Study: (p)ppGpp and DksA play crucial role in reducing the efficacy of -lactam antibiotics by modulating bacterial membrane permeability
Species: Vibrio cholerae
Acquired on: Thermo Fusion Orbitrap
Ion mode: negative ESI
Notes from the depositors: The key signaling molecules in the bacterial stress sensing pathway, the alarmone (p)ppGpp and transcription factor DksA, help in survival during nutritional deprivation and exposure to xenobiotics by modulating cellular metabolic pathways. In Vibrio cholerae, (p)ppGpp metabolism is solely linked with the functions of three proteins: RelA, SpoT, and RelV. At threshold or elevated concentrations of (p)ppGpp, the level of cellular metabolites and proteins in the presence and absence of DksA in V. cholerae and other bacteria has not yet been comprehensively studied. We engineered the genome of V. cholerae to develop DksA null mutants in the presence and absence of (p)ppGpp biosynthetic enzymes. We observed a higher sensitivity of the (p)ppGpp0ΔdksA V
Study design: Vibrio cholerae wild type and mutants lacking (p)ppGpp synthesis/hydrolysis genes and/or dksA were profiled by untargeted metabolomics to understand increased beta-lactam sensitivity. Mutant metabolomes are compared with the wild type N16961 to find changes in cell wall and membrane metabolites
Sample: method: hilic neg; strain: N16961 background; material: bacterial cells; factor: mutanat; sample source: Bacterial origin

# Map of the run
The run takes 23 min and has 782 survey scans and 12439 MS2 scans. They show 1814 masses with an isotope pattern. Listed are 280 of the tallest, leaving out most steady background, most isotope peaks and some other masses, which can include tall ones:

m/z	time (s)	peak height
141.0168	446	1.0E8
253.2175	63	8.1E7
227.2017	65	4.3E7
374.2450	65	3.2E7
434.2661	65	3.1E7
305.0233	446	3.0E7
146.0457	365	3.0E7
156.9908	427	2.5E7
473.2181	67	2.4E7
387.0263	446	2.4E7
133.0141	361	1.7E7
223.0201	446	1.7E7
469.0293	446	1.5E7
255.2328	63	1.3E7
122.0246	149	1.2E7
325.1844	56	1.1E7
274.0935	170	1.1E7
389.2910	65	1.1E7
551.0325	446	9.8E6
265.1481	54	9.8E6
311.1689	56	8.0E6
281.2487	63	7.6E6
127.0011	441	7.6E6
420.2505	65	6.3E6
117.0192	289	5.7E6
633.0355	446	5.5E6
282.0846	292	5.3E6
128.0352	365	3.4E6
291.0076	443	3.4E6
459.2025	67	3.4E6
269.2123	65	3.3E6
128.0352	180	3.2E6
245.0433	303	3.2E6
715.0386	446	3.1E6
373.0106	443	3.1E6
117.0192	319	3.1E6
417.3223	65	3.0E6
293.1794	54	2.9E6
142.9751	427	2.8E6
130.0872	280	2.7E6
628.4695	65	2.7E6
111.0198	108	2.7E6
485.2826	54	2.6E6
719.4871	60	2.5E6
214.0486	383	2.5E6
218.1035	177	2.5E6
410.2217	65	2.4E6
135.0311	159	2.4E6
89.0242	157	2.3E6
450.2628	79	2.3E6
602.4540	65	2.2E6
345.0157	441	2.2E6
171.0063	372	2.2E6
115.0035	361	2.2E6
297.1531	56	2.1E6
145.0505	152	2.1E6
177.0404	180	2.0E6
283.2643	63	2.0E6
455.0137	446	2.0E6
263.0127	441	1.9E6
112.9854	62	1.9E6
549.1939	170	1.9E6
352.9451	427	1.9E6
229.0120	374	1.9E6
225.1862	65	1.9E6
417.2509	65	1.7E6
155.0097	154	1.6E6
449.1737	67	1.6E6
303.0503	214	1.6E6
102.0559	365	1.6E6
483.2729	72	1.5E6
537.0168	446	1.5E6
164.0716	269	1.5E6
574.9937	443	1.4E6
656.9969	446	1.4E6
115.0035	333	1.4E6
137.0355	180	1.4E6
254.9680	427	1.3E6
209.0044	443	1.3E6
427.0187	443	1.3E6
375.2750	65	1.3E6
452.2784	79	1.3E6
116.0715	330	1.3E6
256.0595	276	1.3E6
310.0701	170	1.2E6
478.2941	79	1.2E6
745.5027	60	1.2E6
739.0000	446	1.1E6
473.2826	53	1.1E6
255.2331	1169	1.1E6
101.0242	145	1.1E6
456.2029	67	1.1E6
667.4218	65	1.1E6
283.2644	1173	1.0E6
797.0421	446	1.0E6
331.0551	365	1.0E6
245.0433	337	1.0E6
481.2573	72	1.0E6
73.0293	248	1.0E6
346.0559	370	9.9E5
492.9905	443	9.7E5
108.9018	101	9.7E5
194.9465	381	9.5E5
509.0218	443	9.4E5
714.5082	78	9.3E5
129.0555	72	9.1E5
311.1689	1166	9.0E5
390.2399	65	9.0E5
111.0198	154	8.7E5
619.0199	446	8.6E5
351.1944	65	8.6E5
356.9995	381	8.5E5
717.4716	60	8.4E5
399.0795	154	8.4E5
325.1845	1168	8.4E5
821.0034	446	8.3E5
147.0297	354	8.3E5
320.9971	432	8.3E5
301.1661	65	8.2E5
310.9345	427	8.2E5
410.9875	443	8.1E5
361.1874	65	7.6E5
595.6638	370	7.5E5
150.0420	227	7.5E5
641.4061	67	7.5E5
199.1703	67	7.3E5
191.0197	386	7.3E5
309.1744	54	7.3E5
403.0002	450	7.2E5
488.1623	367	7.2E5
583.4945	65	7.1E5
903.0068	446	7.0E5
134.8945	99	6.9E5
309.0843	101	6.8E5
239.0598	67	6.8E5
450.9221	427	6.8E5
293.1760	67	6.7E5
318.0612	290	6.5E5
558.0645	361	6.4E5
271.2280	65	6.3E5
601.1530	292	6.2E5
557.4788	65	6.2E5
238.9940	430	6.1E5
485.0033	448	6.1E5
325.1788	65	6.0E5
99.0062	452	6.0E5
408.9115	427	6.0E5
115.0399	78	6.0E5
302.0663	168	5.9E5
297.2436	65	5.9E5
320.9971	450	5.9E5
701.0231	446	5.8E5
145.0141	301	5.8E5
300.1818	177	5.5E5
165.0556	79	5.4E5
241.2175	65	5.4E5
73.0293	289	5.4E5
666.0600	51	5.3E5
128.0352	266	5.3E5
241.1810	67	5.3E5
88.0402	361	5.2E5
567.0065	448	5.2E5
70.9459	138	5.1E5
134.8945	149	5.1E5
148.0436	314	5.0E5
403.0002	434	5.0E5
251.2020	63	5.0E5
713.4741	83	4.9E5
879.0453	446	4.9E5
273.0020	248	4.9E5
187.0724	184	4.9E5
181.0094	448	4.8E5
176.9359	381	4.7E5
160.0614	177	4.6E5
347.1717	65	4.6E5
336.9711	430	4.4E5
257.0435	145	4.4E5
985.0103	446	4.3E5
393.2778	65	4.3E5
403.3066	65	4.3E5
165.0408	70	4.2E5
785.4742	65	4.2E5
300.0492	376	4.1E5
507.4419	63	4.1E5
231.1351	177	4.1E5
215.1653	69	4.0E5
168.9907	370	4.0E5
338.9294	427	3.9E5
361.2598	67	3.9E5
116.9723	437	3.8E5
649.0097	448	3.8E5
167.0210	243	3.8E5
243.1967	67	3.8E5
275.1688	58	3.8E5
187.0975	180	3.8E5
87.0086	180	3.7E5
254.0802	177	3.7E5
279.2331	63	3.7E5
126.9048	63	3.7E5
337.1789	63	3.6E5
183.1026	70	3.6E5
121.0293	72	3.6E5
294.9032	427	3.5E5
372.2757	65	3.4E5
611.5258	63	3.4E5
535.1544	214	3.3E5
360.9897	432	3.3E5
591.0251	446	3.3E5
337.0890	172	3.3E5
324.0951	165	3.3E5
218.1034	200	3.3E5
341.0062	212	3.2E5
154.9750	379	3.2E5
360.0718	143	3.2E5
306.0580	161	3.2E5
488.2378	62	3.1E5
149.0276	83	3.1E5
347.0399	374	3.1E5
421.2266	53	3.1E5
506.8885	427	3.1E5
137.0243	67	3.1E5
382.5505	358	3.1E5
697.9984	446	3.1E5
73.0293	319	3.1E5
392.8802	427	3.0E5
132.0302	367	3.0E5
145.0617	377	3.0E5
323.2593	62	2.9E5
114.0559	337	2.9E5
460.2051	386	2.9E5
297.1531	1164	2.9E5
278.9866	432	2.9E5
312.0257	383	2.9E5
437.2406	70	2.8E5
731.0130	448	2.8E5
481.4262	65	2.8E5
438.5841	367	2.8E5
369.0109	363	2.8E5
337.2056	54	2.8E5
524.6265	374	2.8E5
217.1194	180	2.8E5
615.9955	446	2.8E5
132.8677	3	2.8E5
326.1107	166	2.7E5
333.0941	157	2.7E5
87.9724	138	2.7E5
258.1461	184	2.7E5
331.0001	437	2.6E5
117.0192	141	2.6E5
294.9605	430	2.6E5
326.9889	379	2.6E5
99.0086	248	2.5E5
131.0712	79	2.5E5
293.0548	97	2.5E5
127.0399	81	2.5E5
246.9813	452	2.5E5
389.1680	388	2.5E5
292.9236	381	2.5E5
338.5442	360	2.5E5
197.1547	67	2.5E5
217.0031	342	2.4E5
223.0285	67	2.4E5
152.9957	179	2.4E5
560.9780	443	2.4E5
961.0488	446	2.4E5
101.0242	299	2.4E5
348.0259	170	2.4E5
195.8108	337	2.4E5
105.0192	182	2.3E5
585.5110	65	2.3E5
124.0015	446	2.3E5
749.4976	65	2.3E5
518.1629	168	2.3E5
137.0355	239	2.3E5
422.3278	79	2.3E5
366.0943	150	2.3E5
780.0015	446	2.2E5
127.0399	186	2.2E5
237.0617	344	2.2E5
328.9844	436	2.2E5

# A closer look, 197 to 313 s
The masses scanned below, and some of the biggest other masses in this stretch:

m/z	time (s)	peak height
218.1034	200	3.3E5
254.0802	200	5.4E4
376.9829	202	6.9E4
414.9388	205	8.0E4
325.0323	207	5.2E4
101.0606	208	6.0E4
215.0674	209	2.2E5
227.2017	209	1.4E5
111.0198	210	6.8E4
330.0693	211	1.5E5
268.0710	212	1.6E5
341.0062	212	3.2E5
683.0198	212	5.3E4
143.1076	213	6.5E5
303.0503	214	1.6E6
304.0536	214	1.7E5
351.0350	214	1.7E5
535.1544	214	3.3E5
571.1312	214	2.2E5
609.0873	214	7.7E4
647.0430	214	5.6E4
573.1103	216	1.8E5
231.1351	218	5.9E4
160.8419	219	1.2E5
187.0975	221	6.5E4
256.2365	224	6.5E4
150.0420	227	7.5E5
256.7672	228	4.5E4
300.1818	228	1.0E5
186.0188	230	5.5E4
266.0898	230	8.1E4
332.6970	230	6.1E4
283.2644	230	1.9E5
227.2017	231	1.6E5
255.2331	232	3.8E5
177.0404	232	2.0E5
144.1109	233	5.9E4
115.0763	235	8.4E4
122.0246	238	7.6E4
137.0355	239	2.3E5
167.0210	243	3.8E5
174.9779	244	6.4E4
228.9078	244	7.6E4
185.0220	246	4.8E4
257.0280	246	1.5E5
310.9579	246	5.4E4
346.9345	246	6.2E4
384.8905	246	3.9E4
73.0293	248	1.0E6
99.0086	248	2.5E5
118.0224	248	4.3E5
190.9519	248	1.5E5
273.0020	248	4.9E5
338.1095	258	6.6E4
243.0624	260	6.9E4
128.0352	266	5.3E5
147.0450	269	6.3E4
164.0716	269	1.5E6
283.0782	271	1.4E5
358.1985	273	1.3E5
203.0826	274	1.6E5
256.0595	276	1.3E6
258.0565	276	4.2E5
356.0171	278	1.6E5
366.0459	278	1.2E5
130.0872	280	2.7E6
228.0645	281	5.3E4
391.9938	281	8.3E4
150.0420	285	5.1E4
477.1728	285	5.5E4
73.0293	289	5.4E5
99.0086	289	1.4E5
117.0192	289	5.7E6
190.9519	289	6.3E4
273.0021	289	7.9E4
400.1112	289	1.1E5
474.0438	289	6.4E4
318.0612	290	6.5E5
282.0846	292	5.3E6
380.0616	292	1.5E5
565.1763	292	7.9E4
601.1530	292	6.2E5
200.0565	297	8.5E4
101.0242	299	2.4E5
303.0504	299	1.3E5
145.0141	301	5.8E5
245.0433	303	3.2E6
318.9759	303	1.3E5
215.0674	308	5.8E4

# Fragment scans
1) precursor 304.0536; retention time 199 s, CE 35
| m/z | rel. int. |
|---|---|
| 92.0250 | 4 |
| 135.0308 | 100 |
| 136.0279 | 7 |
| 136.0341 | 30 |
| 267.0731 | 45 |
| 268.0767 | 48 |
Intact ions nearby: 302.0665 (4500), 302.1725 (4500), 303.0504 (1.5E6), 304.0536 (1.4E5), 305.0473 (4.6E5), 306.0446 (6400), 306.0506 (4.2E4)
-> C10H12ClN4O5-; most likely C10H13ClN4O5 as [M-H]-. No structure assigned. What was isolated is the M+1 isotope of that ion. (p = 0.90)

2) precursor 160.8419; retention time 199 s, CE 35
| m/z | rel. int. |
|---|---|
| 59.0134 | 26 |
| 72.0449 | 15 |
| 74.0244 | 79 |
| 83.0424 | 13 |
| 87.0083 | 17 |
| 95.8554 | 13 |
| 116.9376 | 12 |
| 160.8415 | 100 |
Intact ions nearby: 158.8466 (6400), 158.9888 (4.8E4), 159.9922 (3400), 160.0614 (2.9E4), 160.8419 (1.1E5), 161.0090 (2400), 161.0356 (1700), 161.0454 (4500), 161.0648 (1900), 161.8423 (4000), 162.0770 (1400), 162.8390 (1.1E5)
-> Unknown.

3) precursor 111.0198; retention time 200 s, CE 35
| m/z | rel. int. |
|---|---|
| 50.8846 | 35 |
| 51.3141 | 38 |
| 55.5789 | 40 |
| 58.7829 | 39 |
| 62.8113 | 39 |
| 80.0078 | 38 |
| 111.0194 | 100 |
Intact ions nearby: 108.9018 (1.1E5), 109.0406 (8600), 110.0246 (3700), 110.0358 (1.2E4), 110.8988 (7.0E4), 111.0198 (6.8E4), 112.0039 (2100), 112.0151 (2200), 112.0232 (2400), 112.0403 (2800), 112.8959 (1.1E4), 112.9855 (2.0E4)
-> Tentative composition C4H3N2O2-. This scan alone may not settle the call. Much of the strong signal is not assigned to this ion. The spectrum may be mixed.

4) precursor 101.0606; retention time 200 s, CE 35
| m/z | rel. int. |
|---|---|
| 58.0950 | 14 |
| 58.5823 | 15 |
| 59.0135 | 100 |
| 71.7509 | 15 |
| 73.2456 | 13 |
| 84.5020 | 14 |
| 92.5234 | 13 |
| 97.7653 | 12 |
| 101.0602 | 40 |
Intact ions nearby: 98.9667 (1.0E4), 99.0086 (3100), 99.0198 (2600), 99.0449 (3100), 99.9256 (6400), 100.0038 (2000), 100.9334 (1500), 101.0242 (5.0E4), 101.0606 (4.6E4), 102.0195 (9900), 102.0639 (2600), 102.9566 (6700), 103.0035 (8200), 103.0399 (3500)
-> C5H9O2-; most likely C5H10O2 as [M-H]-. No structure assigned. This scan alone may not settle the call. (p = 0.78) The spectrum may be mixed.
Annotated peaks:
  101.0602 = C5H9O2- precursor
  59.0135 = C2H3O2- (loss of C3H6)

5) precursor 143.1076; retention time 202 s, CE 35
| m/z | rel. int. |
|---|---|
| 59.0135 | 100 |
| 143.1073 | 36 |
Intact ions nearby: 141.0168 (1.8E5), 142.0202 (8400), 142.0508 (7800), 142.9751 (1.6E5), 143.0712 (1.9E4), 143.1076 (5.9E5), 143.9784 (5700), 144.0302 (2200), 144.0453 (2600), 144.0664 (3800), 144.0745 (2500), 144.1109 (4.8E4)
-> The ion is C8H15O2-. This scan alone may not settle the call. (p = 0.97).
Annotated peaks:
  143.1073 = C8H15O2- precursor
  59.0135 = C2H3O2- (loss of C6H12)

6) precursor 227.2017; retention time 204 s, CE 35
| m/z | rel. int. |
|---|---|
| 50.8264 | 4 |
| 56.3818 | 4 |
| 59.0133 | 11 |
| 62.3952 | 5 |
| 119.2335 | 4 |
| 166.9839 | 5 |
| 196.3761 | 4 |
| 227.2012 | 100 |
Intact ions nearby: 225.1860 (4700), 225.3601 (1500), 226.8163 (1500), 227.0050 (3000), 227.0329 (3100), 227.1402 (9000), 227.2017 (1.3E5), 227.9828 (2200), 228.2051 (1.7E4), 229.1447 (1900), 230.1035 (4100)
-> C14H27O2-; most likely C14H28O2 as [M-H]-. No structure assigned.

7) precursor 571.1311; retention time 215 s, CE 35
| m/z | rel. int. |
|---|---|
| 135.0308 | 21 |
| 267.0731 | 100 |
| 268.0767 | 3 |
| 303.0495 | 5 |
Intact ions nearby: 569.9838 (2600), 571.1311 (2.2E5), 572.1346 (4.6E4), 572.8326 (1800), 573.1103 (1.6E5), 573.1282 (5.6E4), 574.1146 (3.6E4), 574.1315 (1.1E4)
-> The ion is C20H24ClN8O10-. This ion alone may not settle the call. (p = 0.97).
Annotated peaks:
  135.0308 = C5H3N4O-

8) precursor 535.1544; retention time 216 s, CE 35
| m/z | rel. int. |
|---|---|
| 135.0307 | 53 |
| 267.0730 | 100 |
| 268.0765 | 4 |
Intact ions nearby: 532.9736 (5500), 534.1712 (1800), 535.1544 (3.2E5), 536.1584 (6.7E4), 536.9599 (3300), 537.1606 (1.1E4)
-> The ion is C20H23N8O10-. (p = 0.99). Likely class: Purine nucleosides.
Annotated peaks:
  135.0307 = C5H3N4O-

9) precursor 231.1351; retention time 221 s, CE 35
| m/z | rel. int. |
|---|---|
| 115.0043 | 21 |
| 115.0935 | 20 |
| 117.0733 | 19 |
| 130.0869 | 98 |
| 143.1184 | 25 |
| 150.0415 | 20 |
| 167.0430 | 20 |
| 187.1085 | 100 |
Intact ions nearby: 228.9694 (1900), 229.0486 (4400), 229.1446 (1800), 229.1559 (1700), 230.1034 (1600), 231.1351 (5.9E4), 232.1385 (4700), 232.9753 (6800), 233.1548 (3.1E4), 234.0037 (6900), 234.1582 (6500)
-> C10H19N2O4-; most likely C10H20N2O4 as [M-H]-. No structure assigned. (p = 0.95). Likely class: Carboxylic acids and derivatives.
Annotated peaks:
  187.1085 = C8H15N2O3- (loss of C2H4O)
  143.1184 = C7H15N2O- (loss of C3H4O3)
  130.0869 = C6H12NO2-

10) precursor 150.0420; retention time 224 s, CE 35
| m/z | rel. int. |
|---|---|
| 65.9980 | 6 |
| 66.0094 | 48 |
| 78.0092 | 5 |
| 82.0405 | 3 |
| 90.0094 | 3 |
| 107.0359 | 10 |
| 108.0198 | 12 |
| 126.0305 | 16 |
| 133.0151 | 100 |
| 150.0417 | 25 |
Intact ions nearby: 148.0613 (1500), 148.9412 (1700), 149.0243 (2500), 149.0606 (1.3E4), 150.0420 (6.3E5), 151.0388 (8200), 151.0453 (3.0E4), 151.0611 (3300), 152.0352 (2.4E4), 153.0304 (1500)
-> guanine, C5H5N5O, [M-H]-, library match (level 2). SMILES Nc1nc2nc[nH]c2c(=O)[nH]1. Class: Imidazopyrimidines.
Annotated peaks:
  150.0417 = C5H4N5O- precursor
  108.0198 = C4H2N3O- (loss of CH2N2)
  107.0359 = C4H3N4- (loss of HNCO)
  90.0094 = C4N3- (loss of CH4N2O)
  82.0405 = C3H4N3- (loss of C2N2O)
  78.0092 = C3N3- (loss of C2H4N2O)

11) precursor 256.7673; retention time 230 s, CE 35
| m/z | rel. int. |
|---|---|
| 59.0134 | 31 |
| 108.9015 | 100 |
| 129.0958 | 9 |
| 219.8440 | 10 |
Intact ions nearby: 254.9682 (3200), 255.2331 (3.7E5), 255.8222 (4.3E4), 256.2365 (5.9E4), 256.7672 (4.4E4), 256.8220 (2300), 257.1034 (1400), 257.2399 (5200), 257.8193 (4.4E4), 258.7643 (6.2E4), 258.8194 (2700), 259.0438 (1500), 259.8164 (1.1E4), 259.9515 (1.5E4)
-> Likely inorganic or metal-containing ion. (p = 0.80) The spectrum may be mixed.

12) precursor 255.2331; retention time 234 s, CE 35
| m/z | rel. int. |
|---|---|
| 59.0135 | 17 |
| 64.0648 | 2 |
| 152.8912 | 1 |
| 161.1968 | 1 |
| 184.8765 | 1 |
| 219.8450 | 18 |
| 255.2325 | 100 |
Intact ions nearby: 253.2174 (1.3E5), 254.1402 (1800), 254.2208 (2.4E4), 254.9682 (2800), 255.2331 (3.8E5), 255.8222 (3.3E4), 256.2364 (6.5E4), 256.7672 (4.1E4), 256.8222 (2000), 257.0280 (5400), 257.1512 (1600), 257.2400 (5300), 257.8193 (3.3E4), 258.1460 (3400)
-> C16H31O2-; most likely C16H32O2 as [M-H]-. No structure assigned.

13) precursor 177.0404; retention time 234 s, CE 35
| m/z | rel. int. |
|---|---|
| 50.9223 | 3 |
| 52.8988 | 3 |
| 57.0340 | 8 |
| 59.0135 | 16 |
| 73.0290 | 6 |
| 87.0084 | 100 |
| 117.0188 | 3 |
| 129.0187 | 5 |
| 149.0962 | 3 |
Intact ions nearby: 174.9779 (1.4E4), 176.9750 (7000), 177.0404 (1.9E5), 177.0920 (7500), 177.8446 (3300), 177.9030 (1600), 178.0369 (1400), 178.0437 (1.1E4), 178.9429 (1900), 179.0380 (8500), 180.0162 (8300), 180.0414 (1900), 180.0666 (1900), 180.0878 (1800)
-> Neutral formula C6H10O6 ([M-H]-); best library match 2-keto-3-deoxy-d-gluconic acid, SMILES O=C(O)C(=O)CC(O)C(O)CO. Belongs to Organic acids and derivatives / Keto acids and derivatives.
Annotated peaks:
  129.0187 = C5H5O4- (loss of CH4O2)
  87.0084 = C3H3O3- (loss of C3H6O3)
  73.0290 = C3H5O2-
  59.0135 = C2H3O2- acetate or sugar cross-ring ion
  57.0340 = C3H5O-

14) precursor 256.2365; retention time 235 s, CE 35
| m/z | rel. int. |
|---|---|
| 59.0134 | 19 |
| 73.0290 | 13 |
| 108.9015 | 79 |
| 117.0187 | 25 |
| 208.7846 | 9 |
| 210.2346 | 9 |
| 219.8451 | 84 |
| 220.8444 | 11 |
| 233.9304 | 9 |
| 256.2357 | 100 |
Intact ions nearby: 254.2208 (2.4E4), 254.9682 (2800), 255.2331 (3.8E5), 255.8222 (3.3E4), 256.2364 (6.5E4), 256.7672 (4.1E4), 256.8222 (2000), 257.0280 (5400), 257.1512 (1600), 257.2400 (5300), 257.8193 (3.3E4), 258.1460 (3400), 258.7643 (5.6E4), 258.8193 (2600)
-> The ion is C16H31O2-. What was isolated is the M+1 isotope of that ion. The spectrum may be mixed.

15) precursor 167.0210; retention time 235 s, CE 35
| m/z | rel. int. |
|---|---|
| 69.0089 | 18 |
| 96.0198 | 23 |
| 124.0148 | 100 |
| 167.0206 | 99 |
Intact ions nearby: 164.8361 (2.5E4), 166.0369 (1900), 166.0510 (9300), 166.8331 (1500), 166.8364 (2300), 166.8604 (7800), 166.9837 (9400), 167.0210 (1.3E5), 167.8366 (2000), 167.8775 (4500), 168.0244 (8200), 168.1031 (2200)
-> Likely Uric acid, O=c1[nH]c(=O)c2[nH]c(O)nc2[nH]1 (C5H4N4O3, [M-H]-). (p = 0.72). Likely class: Imidazopyrimidines.
Possible structures for C5H4N4O3 [M-H]- (probability):
  72% Uric acid, O=c1[nH]c(=O)c2[nH]c(O)nc2[nH]1
  28% not listed
Annotated peaks:
  167.0206 = C5H3N4O3- precursor
  124.0148 = C4H2N3O2- (loss of HNCO)
  96.0198 = C3H2N3O- (loss of C2HNO2)
  69.0089 = C2HN2O- (loss of C3H2N2O2)

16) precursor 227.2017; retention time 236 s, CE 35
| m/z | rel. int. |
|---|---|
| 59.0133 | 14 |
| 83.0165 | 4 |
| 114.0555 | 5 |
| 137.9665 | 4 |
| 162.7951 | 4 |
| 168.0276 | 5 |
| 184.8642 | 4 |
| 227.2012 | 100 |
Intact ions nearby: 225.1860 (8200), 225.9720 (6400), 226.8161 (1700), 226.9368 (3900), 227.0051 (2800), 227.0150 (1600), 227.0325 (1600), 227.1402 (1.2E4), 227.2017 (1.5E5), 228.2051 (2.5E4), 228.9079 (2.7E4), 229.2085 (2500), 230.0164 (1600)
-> The ion is C14H27O2-.

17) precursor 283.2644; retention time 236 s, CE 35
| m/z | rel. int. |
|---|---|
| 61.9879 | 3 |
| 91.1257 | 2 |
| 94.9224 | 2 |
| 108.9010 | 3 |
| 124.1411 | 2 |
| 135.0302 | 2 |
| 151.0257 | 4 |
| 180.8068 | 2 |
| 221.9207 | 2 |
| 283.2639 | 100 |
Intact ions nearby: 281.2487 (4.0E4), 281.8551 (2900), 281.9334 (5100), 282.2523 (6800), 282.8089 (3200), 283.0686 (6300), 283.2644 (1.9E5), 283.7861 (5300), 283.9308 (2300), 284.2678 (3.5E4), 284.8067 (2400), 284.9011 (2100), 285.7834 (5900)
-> Tentative composition C18H35O2-.

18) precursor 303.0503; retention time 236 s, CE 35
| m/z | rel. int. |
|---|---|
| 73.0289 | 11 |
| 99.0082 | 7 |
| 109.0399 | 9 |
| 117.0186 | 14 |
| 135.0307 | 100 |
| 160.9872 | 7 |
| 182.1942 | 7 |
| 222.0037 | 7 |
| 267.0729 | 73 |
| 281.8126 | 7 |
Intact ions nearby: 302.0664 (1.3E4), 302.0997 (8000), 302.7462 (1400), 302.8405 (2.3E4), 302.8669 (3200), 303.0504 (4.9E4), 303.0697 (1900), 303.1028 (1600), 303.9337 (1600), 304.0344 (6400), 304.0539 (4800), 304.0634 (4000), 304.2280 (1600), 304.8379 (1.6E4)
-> [M+Cl]- of C10H12N4O5; a weak lead is Inosine, O=c1nc[nH]c2c1ncn2C1OC(CO)C(O)C1O or something close to it. (p = 0.60).
Possible structures for C10H12N4O5 [M+Cl]- (probability):
  29% Inosine, O=c1nc[nH]c2c1ncn2C1OC(CO)C(O)C1O
  7% Allopurinol riboside, OCC1OC(n2ncc3c(O)ncnc32)C(O)C1O
  3% 2-(hydroxymethyl)-5-(7H-purin-6-yloxy)oxolane-3,4-diol, OCC1OC(Oc2ncnc3nc[nH]c23)C(O)C1O
  61% not listed
Annotated peaks:
  267.0729 = C10H11N4O5- (loss of HCl)
  135.0307 = C5H3N4O-
  117.0186 = C4H5O4-
  109.0399 = C5H5N2O-
  99.0082 = C4H3O3-
  73.0289 = C3H5O2-

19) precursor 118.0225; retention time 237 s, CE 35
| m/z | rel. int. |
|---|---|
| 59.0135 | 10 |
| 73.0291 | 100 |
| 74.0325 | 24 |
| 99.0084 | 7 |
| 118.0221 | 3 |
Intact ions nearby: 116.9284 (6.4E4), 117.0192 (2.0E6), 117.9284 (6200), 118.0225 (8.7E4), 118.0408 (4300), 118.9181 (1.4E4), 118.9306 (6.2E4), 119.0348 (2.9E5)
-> C4H5O4-; most likely C4H6O4 as [M-H]-. No structure assigned. What was isolated is the M+1 isotope of that ion. (p = 0.77)

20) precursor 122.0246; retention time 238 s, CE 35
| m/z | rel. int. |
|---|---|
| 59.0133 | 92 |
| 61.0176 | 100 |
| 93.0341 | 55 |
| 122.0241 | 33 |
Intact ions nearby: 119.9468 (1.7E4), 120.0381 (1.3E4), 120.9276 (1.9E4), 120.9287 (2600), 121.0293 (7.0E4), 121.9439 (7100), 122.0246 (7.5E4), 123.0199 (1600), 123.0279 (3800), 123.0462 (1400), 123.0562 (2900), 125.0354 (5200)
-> Tentative composition C6H4NO2-. This scan alone may not settle the call.

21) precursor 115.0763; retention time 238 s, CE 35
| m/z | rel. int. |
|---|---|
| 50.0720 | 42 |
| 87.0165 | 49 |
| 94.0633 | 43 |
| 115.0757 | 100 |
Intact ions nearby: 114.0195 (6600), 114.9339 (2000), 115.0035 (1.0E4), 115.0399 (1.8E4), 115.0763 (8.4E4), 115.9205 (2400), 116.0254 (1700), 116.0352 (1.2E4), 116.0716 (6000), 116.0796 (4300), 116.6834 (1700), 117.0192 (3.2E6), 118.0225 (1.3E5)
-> Tentative composition C6H11O2-. Much of the strong signal is not assigned to this ion.

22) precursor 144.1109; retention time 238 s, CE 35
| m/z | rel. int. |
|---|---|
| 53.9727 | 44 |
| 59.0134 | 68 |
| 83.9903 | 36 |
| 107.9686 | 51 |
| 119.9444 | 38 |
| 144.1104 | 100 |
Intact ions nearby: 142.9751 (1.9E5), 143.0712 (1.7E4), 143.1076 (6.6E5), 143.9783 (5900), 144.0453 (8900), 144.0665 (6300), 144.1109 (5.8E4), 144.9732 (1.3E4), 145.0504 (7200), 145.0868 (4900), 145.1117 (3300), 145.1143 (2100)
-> The ion is C8H15O2-. What was isolated is the M+1 isotope of that ion.

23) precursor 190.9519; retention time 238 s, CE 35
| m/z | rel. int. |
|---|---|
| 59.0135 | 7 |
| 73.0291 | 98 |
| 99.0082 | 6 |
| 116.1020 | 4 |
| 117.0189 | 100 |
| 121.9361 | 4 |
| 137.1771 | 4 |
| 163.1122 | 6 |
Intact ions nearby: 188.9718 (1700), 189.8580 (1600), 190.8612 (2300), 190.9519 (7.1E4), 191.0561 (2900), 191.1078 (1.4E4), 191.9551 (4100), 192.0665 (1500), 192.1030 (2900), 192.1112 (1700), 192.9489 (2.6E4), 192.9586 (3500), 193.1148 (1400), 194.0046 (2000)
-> Unassigned.

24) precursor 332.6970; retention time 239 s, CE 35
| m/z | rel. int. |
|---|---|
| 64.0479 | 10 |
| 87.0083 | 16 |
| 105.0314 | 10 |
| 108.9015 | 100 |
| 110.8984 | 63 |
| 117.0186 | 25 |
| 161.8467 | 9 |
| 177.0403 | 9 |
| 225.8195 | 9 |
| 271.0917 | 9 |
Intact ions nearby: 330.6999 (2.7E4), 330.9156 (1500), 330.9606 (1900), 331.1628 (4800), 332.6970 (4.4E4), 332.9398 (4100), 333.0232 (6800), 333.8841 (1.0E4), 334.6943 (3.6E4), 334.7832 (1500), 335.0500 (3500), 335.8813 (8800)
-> Likely inorganic or metal-containing ion. This scan alone may not settle the call. (p = 0.78)

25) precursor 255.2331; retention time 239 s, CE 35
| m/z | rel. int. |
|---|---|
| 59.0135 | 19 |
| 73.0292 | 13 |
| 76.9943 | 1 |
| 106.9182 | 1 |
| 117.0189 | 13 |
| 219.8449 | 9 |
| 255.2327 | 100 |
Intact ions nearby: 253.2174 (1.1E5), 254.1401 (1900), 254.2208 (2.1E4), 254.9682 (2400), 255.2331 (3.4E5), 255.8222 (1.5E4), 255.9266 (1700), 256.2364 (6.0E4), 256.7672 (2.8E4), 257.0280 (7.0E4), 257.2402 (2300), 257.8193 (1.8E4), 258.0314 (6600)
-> C16H31O2-; most likely C16H32O2 as [M-H]-. No structure assigned. (p = 0.73).
Possible structures for C16H32O2 [M-H]- (probability):
  15% Palmitic acid, CCCCCCCCCCCCCCCC(=O)O
  4% 2,3-dimethyltetradecanoic acid, CCCCCCCCCCCC(C)C(C)C(=O)O
  3% 2,6,10-trimethyltridecanoic acid, CCCC(C)CCCC(C)CCCC(C)C(=O)O
  78% not listed
Annotated peaks:
  255.2327 = C16H31O2- precursor
  73.0292 = C3H5O2-
  59.0135 = C2H3O2-

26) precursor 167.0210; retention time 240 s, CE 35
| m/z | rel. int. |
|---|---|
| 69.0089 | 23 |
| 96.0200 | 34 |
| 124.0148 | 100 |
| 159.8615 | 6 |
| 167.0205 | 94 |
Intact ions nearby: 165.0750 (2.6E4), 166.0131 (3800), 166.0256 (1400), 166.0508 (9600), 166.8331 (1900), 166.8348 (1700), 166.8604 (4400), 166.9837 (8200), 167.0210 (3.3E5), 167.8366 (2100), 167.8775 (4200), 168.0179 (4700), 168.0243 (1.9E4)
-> Likely Uric acid, O=c1[nH]c(=O)c2[nH]c(O)nc2[nH]1 (C5H4N4O3, [M-H]-). (p = 0.85). Likely class: Imidazopyrimidines. This scan alone may not settle the call.
Possible structures for C5H4N4O3 [M-H]- (probability):
  85% Uric acid, O=c1[nH]c(=O)c2[nH]c(O)nc2[nH]1
  15% not listed
Annotated peaks:
  167.0205 = C5H3N4O3- precursor
  124.0148 = C4H2N3O2- (loss of HNCO)
  96.0200 = C3H2N3O- (loss of C2HNO2)
  69.0089 = C2HN2O- (loss of C3H2N2O2)

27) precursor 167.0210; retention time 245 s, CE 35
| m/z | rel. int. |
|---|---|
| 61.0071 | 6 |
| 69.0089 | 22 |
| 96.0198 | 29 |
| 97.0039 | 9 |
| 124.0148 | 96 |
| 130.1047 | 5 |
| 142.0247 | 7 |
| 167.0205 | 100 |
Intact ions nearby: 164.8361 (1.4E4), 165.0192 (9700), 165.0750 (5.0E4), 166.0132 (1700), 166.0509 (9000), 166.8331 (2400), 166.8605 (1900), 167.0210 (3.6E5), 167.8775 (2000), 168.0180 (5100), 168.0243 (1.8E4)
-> [M-H]-, C5H4N4O3, O=c1[nH]c(=O)c2[nH]c(=O)[nH]c2[nH]1, Uric acid [level 2]. Class: Organoheterocyclic compounds > Imidazopyrimidines.
Annotated peaks:
  167.0205 = C5H3N4O3- precursor
  124.0148 = C4H2N3O2- (loss of HNCO)
  97.0039 = C3HN2O2- (loss of C2H2N2O)
  96.0198 = C3H2N3O- (loss of C2HNO2)
  69.0089 = C2HN2O- (loss of C3H2N2O2)

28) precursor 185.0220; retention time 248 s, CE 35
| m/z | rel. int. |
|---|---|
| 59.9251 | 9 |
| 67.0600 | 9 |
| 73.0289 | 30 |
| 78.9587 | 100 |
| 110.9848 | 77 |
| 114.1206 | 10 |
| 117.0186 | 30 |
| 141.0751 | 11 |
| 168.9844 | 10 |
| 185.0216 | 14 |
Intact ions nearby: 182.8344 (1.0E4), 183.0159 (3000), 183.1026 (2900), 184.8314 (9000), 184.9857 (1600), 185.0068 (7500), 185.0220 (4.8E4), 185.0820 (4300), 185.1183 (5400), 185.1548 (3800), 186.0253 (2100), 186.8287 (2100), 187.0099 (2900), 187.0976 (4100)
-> The ion is C4H10O6P-. (p = 0.95).
Annotated peaks:
  185.0216 = C4H10O6P- precursor
  110.9848 = CH4O4P- (loss of C3H6O2)
  78.9587 = O3P-
  73.0289 = C3H5O2-

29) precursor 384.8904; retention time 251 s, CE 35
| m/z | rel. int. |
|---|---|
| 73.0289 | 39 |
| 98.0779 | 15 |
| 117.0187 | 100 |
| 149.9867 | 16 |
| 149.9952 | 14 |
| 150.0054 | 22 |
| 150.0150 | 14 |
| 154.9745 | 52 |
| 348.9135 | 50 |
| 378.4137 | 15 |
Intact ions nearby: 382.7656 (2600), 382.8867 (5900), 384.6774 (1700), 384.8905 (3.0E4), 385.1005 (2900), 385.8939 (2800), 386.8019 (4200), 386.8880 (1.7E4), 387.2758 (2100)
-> Precursor loses HCl to 348.9135.

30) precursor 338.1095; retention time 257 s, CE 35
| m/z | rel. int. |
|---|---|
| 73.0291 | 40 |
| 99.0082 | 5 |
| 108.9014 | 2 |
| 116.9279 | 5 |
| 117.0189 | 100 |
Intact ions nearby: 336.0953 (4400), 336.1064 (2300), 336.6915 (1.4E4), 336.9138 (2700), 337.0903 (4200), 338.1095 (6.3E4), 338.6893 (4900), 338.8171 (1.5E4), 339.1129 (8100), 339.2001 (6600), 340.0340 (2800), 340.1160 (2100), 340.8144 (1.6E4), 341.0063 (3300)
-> Tentative composition C12H20NO10-. (p = 0.58).
Annotated peaks:
  117.0189 = C4H5O4-
  99.0082 = C4H3O3-
  73.0291 = C3H5O2-

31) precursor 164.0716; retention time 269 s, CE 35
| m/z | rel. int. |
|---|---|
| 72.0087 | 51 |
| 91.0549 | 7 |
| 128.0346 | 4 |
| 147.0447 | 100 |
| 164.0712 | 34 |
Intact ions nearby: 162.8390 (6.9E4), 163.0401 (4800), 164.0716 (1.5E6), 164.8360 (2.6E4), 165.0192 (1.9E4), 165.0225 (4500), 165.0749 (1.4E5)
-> C9H11NO2, seen as [M-H]-; assigned to Phenylalanine, NC(Cc1ccccc1)C(=O)O. (p = 0.97). Likely class: Carboxylic acids and derivatives.
Possible structures for C9H11NO2 [M-H]- (probability):
  97% Phenylalanine, NC(Cc1ccccc1)C(=O)O
  3% not listed
Annotated peaks:
  164.0712 = C9H10NO2- precursor
  147.0447 = C9H7O2- (loss of NH3)
  91.0549 = C7H7- from *Cc1ccccc1
  72.0087 = C2H2NO2- (loss of C7H8)

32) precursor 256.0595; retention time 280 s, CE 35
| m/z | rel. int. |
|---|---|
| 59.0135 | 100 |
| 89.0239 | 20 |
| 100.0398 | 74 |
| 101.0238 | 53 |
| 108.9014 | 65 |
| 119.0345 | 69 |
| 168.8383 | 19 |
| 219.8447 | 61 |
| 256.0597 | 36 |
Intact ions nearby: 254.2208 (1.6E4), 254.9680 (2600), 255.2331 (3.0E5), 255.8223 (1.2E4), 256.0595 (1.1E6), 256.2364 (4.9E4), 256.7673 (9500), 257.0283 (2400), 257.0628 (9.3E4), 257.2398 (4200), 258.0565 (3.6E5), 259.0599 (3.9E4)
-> C8H15ClNO6-; most likely C8H15NO6 as [M+Cl]-. No structure assigned. (p = 0.98). Likely class: Organooxygen compounds.
Annotated peaks:
  256.0597 = C8H15ClNO6- precursor
  119.0345 = C4H7O4-
  101.0238 = C4H5O3-
  100.0398 = C4H6NO2-
  89.0239 = C3H5O3-
  59.0135 = C2H3O2-

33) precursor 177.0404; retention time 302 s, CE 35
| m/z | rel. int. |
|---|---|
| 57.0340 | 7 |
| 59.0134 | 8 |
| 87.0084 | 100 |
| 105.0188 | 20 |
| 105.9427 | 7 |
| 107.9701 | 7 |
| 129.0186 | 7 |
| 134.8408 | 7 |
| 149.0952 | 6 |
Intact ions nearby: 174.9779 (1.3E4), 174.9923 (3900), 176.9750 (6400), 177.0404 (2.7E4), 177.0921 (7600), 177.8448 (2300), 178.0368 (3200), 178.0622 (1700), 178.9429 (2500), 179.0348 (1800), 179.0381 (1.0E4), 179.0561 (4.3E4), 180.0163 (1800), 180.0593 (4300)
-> The ion is C6H9O6-. (p = 1.00).
Annotated peaks:
  129.0186 = C5H5O4- (loss of CH4O2)
  105.0188 = C3H5O4- (loss of C3H4O2)
  87.0084 = C3H3O3- (loss of C3H6O3)
  59.0134 = C2H3O2-
  57.0340 = C3H5O-

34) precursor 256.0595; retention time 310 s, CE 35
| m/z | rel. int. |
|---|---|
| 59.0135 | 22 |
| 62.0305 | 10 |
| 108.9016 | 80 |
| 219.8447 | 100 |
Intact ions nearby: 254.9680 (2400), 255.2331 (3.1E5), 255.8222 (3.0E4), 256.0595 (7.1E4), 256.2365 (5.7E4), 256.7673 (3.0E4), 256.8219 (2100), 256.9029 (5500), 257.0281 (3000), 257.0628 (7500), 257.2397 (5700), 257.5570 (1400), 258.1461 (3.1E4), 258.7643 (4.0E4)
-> Likely inorganic or metal-containing ion. (p = 0.80) The spectrum may be mixed.

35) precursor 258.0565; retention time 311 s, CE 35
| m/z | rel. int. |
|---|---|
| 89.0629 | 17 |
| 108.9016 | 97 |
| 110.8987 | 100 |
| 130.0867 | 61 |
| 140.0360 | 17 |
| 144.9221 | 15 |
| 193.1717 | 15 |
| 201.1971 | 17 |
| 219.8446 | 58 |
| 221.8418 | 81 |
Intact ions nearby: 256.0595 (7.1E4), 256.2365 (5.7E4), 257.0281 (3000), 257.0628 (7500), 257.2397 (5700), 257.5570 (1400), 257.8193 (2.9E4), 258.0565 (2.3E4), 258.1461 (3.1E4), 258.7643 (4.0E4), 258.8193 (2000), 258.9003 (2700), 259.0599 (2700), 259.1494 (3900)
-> Likely inorganic or metal-containing ion. (p = 0.80) The spectrum may be mixed.

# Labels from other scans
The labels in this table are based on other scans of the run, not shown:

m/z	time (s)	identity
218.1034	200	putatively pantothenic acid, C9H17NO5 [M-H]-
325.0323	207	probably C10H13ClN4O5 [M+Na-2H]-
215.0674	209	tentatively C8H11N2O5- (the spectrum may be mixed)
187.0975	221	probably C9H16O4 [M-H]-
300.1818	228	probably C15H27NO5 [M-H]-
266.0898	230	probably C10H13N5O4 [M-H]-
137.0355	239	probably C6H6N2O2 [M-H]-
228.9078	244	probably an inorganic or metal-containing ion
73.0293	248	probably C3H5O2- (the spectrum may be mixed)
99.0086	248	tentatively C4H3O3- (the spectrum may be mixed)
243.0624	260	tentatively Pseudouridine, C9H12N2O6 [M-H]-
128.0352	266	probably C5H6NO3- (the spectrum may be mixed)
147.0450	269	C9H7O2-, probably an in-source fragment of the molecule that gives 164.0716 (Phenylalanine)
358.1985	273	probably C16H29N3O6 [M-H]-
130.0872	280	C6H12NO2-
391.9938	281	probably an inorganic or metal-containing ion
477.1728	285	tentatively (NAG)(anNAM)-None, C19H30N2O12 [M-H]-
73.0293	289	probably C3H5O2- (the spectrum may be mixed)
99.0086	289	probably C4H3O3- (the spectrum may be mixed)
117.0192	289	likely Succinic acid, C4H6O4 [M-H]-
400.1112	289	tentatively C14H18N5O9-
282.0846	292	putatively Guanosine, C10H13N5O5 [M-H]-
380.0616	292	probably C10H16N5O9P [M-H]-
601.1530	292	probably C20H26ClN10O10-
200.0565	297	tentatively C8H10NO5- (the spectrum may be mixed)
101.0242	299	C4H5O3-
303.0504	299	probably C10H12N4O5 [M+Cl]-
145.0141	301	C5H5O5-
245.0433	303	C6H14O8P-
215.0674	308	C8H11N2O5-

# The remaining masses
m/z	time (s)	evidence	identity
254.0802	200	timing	probably [M+Cl]- of the molecule that gives 218.1034 (putatively pantothenic acid)
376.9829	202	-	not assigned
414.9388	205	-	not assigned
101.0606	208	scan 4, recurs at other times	probably C5H10O2 [M-H]- (the spectrum may be mixed) (perhaps background, or a peak's tail)
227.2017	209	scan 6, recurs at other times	probably C14H28O2 [M-H]- (perhaps background, or a peak's tail)
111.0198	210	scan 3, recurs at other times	tentatively C4H3N2O2- (the spectrum may be mixed) (perhaps background, or a peak's tail)
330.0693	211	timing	probably [M+NO3]- of the molecule that gives 303.0503 (tentatively Inosine or an isomer)
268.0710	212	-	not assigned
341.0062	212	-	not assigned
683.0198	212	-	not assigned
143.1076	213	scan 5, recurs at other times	probably C8H15O2- (perhaps background, or a peak's tail)
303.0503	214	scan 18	tentatively Inosine or an isomer, C10H12N4O5 [M+Cl]-
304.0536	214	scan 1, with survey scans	probably an isotope peak of 303.0503
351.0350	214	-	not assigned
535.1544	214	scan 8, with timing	probably [2M-H]- of the molecule that gives 303.0503 (tentatively Inosine or an isomer)
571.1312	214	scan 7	probably C20H24ClN8O10-
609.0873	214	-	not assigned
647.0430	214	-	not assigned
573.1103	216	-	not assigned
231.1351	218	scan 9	probably C10H20N2O4 [M-H]-
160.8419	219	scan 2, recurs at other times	not assigned (perhaps background, or a peak's tail)
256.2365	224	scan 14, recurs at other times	perhaps an isotope peak of C16H31O2- (perhaps background, or a peak's tail)
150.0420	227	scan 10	putatively guanine, C5H5N5O [M-H]-
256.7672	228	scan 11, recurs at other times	probably an inorganic or metal-containing ion (perhaps background, or a peak's tail)
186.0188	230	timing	probably [M+Cl]- of the molecule that gives 150.0420 (putatively guanine)
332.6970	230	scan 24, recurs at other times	probably an inorganic or metal-containing ion (perhaps background, or a peak's tail)
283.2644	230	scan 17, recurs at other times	tentatively C18H35O2- (perhaps background, or a peak's tail)
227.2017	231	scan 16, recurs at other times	probably C14H27O2- (perhaps background, or a peak's tail)
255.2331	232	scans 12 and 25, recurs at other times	probably C16H32O2 [M-H]- (perhaps background, or a peak's tail)
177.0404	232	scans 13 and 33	putatively 2-keto-3-deoxy-d-gluconic acid, C6H10O6 [M-H]-
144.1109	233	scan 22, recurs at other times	perhaps an isotope peak of C8H15O2- (perhaps background, or a peak's tail)
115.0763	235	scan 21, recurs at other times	tentatively C6H11O2- (the spectrum may be mixed) (perhaps background, or a peak's tail)
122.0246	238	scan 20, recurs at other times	tentatively C6H4NO2- (perhaps background, or a peak's tail)
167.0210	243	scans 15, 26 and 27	likely Uric acid, C5H4N4O3 [M-H]-
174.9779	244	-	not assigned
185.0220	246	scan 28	C4H10O6P-
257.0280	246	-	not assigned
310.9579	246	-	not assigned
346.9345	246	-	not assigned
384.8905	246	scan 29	not assigned
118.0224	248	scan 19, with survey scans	probably an isotope peak of 117.0192
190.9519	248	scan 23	not assigned
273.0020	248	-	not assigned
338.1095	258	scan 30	tentatively C12H20NO10-
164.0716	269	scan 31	Phenylalanine, C9H11NO2 [M-H]-
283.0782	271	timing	probably [M+NO3]- of the molecule that gives 256.0595 (C8H15NO6)
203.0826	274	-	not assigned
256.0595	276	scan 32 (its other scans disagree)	probably C8H15NO6 [M+Cl]-
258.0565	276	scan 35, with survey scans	probably an isotope peak of 256.0595
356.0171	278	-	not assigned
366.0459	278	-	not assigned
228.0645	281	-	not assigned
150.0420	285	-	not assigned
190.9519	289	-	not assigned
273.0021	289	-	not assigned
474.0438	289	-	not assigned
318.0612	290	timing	probably [M+Cl]- of the molecule that gives 282.0846 (putatively Guanosine)
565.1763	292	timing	probably [2M-H]- of the molecule that gives 282.0846 (putatively Guanosine)
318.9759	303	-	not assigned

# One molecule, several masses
- At 200 s, 2 masses probably come from one molecule, putatively pantothenic acid (C9H17NO5): 218.1034 [M-H]- and 254.0802 [M+Cl]-.
- At 214 s, 3 masses probably come from one molecule, tentatively Inosine or an isomer (C10H12N4O5): 303.0503 [M+Cl]-, 330.0693 [M+NO3]- and 535.1544 [2M-H]-.
- At 227 s, 2 masses probably come from one molecule, putatively guanine (C5H5N5O): 150.0420 [M-H]- and 186.0188 [M+Cl]-.
- At 269 s, 2 masses probably come from one molecule, Phenylalanine (C9H11NO2): 164.0716 [M-H]- and 147.0450 fragment.
- At 276 s, 2 masses probably come from one molecule, C8H15NO6: 256.0595 [M+Cl]- and 283.0782 [M+NO3]-.
- At 292 s, 3 masses probably come from one molecule, putatively Guanosine (C10H13N5O5): 282.0846 [M-H]-, 318.0612 [M+Cl]- and 565.1763 [2M-H]-.